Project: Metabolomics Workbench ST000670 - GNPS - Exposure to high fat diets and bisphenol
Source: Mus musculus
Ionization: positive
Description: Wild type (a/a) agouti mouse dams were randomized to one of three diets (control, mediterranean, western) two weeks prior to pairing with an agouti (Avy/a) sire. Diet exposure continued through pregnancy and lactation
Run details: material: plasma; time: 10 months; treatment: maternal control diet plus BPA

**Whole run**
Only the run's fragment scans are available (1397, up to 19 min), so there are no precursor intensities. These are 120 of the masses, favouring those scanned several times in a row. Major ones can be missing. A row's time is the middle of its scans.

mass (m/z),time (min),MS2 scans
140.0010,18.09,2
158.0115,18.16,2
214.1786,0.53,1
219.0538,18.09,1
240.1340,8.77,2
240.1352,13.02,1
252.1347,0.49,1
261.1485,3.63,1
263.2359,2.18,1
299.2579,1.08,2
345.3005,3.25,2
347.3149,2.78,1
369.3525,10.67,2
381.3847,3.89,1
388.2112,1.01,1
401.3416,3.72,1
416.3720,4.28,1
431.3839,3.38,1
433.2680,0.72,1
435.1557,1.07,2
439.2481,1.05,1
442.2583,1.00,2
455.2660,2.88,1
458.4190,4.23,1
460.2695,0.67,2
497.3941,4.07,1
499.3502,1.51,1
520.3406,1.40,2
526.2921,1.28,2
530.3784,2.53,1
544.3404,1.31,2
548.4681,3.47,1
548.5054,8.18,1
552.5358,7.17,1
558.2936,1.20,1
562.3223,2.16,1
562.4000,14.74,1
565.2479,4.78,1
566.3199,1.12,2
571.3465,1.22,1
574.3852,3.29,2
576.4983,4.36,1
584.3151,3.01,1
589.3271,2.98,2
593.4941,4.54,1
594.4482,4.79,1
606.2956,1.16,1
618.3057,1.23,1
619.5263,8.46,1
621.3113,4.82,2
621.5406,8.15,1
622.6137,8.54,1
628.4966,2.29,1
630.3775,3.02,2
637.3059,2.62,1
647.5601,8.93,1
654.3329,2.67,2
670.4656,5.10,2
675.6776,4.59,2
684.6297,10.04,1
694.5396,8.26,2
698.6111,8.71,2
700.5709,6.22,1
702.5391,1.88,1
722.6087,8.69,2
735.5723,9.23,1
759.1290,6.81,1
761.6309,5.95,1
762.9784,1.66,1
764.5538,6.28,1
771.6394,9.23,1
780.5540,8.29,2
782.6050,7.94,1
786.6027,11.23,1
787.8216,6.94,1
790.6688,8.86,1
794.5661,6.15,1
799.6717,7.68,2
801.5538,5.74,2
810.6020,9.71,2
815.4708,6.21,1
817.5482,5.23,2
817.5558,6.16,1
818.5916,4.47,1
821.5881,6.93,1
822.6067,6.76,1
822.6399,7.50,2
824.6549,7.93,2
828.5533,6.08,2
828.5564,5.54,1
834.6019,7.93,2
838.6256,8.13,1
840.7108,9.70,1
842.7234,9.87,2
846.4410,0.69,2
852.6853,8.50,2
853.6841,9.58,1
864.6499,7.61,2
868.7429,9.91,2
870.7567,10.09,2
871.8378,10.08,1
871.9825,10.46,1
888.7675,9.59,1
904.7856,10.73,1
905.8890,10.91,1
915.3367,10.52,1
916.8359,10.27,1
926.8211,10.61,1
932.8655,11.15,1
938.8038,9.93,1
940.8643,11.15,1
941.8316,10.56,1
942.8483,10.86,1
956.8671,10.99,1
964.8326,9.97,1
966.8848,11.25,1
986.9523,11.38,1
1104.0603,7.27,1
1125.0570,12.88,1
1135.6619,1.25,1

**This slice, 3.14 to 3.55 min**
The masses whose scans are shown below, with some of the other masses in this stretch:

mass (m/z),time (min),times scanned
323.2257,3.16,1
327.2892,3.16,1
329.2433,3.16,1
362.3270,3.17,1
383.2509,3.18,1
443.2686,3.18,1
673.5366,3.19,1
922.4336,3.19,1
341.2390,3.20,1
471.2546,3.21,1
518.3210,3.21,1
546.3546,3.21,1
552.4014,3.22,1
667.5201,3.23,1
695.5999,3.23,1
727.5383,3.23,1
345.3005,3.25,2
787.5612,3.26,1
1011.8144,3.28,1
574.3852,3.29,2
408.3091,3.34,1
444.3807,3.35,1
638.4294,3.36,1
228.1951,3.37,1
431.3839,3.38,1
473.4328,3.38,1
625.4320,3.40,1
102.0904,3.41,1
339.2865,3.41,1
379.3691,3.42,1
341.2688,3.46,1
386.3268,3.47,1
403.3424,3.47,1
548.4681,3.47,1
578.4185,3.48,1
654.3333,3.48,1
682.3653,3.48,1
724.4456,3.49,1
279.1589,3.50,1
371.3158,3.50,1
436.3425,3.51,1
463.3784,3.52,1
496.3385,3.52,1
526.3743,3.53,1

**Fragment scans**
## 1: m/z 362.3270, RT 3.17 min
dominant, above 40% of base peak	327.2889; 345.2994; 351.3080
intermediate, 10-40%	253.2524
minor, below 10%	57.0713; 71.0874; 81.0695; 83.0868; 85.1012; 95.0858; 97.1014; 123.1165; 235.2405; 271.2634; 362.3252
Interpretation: Likely the lipid MG 17:0 (C20H40O4, [M+NH4]+). Estimated probability 0.81.
Fragment ions: 362.3252 = precursor | 345.2994 = C20H41O4+ loss of NH3 | 327.2889 = C20H39O3+ loss of H2O + NH3 | 271.2634 = C17H35O2+ loss of C3H9NO2 | 253.2524 = C17H33O+

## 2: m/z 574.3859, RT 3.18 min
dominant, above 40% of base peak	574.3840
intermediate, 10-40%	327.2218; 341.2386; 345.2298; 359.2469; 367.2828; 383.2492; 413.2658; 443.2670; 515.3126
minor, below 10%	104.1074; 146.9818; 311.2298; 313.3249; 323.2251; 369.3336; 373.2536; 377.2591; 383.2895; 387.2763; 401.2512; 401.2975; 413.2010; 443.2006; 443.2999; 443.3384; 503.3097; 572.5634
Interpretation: Ion formula probably C28H58NNaO7P+.

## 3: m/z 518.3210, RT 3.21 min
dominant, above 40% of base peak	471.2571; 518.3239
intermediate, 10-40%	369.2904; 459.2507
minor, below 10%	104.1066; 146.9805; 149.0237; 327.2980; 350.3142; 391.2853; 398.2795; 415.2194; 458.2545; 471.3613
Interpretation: Composition C24H50NNaO7P+; not identified further. A better scan would help confirm this.

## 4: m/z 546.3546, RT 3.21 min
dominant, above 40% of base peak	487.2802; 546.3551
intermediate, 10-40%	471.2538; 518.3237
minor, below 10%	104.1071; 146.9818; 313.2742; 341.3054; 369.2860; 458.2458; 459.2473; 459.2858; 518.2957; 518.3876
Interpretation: C26H54NNaO7P+; most likely C26H54NO7P as [M+Na]+. No structure assigned. Estimated probability 0.98. Likely class: Glycerophospholipids.
Fragment ions: 546.3551 = precursor | 518.3237 = C24H50NNaO7P+ loss of C2H4 | 487.2802 = C23H45NaO7P+ loss of C3H9N | 459.2473 = C21H41NaO7P+ loss of C5H13N | 341.3054 = C21H41O3+ | 146.9818 = C2H5NaO4P+ | 104.1071 = C5H14NO+

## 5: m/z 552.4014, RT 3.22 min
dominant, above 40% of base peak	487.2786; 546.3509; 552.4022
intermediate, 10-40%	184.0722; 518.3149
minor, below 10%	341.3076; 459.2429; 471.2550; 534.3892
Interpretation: Composition C28H59NO7P+; not identified further. Some main peaks are unassigned, so the spectrum may be mixed.

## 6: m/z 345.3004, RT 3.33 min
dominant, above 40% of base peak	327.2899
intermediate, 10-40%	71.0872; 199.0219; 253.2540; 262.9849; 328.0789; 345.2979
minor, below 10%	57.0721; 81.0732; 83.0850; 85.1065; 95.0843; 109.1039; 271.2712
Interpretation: Appears at about the same time as scan 1, and together they fit one molecule, C20H40O4, as [M+NH4]+ there and [M+H]+ here. That would make the ion C20H41O4+.
Fragment ions: 345.2979 = precursor | 327.2899 = C20H39O3+ loss of H2O | 253.2540 = C17H33O+ loss of C3H8O3 | 83.0850 = C6H11+

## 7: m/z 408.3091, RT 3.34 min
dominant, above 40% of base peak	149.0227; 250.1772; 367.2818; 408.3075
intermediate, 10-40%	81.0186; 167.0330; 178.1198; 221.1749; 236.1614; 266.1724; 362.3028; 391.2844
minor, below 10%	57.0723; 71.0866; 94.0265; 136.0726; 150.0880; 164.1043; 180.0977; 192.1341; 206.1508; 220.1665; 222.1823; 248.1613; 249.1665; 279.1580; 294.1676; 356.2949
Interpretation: Ion formula probably C24H42NO4+. A better scan would help confirm this.

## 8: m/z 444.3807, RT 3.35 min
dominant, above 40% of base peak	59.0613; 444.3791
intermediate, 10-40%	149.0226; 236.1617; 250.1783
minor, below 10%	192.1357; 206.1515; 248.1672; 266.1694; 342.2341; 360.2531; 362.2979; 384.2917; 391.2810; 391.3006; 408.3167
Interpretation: By mass alone: 59.0613 C2H7N2+. Ranked ion formulas (unconfirmed): C24H50N3O4+ 0.25.

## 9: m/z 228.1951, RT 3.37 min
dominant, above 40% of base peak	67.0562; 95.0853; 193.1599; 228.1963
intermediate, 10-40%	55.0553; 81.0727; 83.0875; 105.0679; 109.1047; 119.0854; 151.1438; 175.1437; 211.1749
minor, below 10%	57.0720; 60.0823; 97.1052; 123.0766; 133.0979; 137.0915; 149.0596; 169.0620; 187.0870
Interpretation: Composition C13H26NO2+; not identified further. A better scan would help confirm this.

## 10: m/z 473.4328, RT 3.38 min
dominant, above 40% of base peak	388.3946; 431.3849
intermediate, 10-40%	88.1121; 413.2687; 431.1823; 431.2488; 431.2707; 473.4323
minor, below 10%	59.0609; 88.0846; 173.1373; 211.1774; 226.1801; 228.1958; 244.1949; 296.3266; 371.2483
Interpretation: Precursor loses C3H6 to 431.3849. By mass alone: 88.1121 C5H14N+. Ranked ion formulas (unconfirmed): C27H57N2O4+ 0.25.

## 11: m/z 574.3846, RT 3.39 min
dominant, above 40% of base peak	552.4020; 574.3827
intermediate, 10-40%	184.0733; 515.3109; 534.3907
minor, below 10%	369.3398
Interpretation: Composition C28H58NNaO7P+; not identified further. Some main peaks are unassigned, so the spectrum may be mixed.

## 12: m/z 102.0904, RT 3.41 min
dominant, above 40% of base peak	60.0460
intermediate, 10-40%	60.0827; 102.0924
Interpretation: Ion formula probably C5H12NO+. Some main peaks are unassigned, so the spectrum may be mixed.

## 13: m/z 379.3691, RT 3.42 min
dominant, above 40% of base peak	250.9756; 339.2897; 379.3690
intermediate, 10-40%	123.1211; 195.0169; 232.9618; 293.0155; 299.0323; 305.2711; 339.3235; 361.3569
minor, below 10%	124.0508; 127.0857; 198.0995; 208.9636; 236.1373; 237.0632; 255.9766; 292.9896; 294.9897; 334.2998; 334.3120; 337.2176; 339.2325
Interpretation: Ion formula probably C24H47N2O+. A better scan would help confirm this.

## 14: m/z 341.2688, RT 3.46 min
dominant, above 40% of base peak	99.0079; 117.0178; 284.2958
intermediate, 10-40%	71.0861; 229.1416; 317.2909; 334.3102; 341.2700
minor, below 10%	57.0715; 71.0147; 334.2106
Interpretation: C20H37O4+; most likely C20H36O4 as [M+H]+. No structure assigned. Estimated probability 1.00. Likely class: Fatty Acyls.
Ranked candidates for C20H36O4 [M+H]+: Bis(2-ethylhexyl), CCCCC(CC)COC(=O)C=CC(=O)OCC(CC)CCCC: 24% | 2-Butenedioic acid (2Z)-, dioctyl ester, CCCCCCCCOC(=O)C=CC(=O)OCCCCCCCC: 20% | bis(2,4,4-trimethylpentyl) (E)-but-2-enedioate, CC(COC(=O)C=CC(=O)OCC(C)CC(C)(C)C)CC(C)(C)C: 7% | bis(6-methylheptyl) (Z)-but-2-enedioate, CC(C)CCCCCOC(=O)C=CC(=O)OCCCCCC(C)C: 6% | something else: 43%
Fragment ions: 341.2700 = precursor | 117.0178 = C4H5O4+ | 99.0079 = C4H3O3+ | 71.0861 = C5H11+

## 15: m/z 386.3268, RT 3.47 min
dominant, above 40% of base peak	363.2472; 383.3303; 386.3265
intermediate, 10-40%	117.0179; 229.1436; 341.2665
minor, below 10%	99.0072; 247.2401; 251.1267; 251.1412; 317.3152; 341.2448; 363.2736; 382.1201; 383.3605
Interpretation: Ion formula probably C22H44NO4+. A better scan would help confirm this. Some main peaks are unassigned, so the spectrum may be mixed.

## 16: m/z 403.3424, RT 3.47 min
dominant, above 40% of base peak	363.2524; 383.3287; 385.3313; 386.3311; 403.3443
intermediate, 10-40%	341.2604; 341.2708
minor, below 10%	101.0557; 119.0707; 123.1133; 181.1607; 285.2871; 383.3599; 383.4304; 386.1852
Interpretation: Ion formula probably C23H47O5+. Some main peaks are unassigned, so the spectrum may be mixed.

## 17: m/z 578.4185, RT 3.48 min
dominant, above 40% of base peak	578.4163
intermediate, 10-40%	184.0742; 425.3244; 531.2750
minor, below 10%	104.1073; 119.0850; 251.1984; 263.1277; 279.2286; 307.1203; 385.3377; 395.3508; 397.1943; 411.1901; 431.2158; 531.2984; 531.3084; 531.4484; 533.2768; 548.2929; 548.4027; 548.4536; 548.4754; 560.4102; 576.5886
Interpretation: lysophosphatidylcholine; LPC 22:1; C30H60NO7P; [M+H]+. The chain is known only by its carbons and double bonds.
Fragment ions: 578.4163 = precursor | 560.4102 = C30H59NO6P+ loss of H2O | 263.1277 = C15H19O4+ | 184.0742 = C5H15NO4P+ | 119.0850 = C9H11+ | 104.1073 = C5H14NO+

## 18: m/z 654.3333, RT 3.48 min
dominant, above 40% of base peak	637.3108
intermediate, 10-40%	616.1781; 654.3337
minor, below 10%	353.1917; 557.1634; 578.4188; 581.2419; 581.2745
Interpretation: Ion formula probably C33H54NO8P2+. This spectrum alone may not be enough to confirm it.

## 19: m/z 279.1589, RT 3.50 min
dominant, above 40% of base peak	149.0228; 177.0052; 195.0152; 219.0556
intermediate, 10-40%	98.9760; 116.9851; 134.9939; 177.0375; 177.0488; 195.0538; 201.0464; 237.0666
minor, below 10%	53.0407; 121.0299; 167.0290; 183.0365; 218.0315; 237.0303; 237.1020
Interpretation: C16H23O4+; most likely C16H22O4 as [M+H]+. No structure assigned. Some main peaks are unassigned, so the spectrum may be mixed.

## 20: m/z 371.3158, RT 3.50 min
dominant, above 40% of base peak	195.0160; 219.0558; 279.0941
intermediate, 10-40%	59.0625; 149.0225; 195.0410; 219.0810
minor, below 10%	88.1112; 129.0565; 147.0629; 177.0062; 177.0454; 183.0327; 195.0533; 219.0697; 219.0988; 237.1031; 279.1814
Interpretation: C22H43O4+; most likely C22H42O4 as [M+H]+. No structure assigned. Some main peaks are unassigned, so the spectrum may be mixed.

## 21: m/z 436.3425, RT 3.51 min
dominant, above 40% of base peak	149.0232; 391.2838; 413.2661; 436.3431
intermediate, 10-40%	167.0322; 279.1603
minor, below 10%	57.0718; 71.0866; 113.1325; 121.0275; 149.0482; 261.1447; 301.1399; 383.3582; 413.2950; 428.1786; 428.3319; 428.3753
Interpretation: C26H46NO4+; most likely C26H42O4 as [M+NH4]+. No structure assigned. Estimated probability 0.88. Likely class: Benzene and substituted derivatives. A better scan would help confirm this.
Fragment ions: 436.3431 = precursor | 391.2838 = C24H39O4+ loss of C2H7N | 279.1603 = C16H23O4+ loss of C10H23N | 149.0232 = C8H5O3+ | 113.1325 = C8H17+

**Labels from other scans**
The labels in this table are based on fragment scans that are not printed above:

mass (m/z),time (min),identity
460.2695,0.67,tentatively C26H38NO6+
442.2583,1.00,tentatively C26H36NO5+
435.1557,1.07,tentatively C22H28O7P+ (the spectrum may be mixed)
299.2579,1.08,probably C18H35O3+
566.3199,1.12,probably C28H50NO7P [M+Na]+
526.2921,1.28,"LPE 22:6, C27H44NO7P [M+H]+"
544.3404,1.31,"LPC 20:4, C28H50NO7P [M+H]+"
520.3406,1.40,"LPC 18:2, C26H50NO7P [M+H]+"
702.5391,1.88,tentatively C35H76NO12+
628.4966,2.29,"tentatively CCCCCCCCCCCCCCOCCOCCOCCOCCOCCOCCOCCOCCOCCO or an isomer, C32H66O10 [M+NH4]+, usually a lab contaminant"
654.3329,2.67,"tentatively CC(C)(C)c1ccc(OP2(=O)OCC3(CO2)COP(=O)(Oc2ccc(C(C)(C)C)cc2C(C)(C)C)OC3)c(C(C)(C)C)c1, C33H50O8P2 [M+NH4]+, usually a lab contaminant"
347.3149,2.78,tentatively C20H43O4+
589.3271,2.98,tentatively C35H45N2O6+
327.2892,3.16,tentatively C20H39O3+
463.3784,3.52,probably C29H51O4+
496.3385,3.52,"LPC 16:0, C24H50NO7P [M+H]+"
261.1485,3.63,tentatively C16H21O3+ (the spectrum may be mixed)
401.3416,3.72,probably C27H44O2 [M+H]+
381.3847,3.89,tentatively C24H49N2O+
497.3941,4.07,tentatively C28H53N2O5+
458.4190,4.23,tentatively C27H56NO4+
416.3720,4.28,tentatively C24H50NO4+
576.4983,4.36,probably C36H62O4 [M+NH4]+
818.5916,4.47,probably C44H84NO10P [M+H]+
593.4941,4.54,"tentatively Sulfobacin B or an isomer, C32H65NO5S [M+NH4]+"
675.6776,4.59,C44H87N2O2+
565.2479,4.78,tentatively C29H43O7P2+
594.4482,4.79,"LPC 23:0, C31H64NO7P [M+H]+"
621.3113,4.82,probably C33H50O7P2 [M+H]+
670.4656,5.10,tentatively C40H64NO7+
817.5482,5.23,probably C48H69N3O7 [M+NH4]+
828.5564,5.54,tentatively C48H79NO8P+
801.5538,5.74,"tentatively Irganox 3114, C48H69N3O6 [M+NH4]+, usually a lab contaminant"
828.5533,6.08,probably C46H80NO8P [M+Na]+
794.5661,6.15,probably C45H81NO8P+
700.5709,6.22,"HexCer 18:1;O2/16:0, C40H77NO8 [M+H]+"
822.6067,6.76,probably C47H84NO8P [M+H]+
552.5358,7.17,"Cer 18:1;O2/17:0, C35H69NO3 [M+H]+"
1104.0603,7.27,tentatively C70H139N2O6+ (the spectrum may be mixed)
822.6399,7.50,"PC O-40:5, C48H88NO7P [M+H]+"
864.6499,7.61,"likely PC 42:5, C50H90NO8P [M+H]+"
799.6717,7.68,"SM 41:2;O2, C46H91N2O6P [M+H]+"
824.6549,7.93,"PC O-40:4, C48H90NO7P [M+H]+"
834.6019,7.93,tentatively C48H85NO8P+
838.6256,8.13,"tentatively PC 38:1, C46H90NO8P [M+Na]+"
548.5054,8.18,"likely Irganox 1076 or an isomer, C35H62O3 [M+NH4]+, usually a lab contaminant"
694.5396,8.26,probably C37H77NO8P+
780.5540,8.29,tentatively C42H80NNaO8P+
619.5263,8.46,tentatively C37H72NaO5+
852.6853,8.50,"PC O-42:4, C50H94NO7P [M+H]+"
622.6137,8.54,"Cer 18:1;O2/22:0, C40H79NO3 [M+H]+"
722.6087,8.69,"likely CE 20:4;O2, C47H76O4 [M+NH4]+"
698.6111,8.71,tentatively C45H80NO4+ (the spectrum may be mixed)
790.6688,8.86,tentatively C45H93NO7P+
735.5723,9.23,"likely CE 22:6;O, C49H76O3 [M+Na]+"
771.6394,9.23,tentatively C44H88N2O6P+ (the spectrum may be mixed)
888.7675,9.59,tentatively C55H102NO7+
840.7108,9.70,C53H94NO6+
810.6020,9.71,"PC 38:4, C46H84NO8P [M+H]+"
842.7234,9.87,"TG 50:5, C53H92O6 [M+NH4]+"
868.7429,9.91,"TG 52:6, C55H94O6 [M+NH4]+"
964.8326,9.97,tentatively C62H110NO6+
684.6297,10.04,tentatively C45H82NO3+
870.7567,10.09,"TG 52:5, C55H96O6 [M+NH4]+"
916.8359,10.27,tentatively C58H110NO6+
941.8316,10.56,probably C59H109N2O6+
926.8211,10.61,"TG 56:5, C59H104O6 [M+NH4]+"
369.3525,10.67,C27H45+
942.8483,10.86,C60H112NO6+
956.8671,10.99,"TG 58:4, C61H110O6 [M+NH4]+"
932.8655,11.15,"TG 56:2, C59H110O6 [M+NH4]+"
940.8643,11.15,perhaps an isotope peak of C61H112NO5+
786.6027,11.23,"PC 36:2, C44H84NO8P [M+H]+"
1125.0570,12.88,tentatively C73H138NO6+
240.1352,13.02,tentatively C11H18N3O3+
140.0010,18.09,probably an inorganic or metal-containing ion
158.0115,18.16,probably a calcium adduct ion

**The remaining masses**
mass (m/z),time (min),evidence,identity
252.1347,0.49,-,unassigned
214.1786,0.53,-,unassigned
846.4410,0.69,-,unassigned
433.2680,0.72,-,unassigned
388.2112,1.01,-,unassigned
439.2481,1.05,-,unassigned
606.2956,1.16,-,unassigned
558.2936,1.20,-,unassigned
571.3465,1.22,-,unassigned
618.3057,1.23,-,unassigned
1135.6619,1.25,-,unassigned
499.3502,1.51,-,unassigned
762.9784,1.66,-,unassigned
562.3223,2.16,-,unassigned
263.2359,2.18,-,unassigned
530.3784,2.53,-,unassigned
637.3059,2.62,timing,"probably [M+H]+ of the molecule that gives 654.3329 (C33H50O8P2), usually a lab contaminant"
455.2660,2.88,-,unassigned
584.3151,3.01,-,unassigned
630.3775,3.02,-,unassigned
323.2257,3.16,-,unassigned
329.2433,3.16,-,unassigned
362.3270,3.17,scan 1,"likely MG 17:0, C20H40O4 [M+NH4]+"
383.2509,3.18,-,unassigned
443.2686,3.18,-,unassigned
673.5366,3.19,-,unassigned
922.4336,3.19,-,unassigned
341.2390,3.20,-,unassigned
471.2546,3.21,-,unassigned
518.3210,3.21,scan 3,probably C24H50NNaO7P+
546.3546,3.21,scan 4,probably C26H54NO7P [M+Na]+
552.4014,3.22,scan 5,probably C28H59NO7P+ (the spectrum may be mixed)
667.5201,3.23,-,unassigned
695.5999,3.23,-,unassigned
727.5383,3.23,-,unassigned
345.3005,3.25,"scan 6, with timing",probably [M+H]+ of the molecule that gives 362.3270 (likely MG 17:0)
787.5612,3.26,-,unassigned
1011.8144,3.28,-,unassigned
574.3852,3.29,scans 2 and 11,tentatively C28H58NNaO7P+
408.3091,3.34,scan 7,tentatively C24H42NO4+
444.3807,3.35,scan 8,unassigned
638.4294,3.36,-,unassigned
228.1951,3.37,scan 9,probably C13H26NO2+
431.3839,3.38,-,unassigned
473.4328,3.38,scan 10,unassigned
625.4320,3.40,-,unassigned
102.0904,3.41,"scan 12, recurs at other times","tentatively C5H12NO+ (the spectrum may be mixed) (perhaps background, or a peak's tail)"
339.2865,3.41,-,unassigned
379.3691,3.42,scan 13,tentatively C24H47N2O+
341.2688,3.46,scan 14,probably C20H36O4 [M+H]+
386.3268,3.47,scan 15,tentatively C22H44NO4+ (the spectrum may be mixed)
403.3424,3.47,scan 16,tentatively C23H47O5+ (the spectrum may be mixed)
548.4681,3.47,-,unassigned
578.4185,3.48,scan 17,"LPC 22:1, C30H60NO7P [M+H]+"
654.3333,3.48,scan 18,tentatively C33H54NO8P2+
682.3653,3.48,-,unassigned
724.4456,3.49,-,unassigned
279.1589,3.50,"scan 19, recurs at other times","probably C16H22O4 [M+H]+ (the spectrum may be mixed) (perhaps background, or a peak's tail)"
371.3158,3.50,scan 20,probably C22H42O4 [M+H]+ (the spectrum may be mixed)
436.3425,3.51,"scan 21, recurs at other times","probably C26H42O4 [M+NH4]+ (perhaps background, or a peak's tail)"
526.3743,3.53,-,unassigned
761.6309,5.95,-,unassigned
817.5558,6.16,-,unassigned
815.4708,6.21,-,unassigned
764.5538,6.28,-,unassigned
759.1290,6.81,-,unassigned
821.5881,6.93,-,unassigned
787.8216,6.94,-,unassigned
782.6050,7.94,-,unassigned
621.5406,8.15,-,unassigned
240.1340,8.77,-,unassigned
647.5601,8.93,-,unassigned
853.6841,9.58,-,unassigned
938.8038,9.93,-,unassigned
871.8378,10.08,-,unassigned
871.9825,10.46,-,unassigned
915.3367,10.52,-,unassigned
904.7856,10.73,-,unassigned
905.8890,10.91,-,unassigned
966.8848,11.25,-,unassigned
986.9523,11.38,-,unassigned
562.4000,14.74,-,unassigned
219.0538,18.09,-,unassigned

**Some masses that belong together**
- At 2.67 min, 2 masses probably come from one molecule, tentatively CC(C)(C)c1ccc(OP2(=O)OCC3(CO2)COP(=O)(Oc2ccc(C(C)(C)C)cc2C(C)(C)C)OC3)c(C(C)(C)C)c1 (C33H50O8P2), usually a lab contaminant: 654.3329 [M+NH4]+ and 637.3059 [M+H]+.
- At 3.17 min, 2 masses probably come from one molecule, likely MG 17:0 (C20H40O4): 362.3270 [M+NH4]+ and 345.3005 [M+H]+.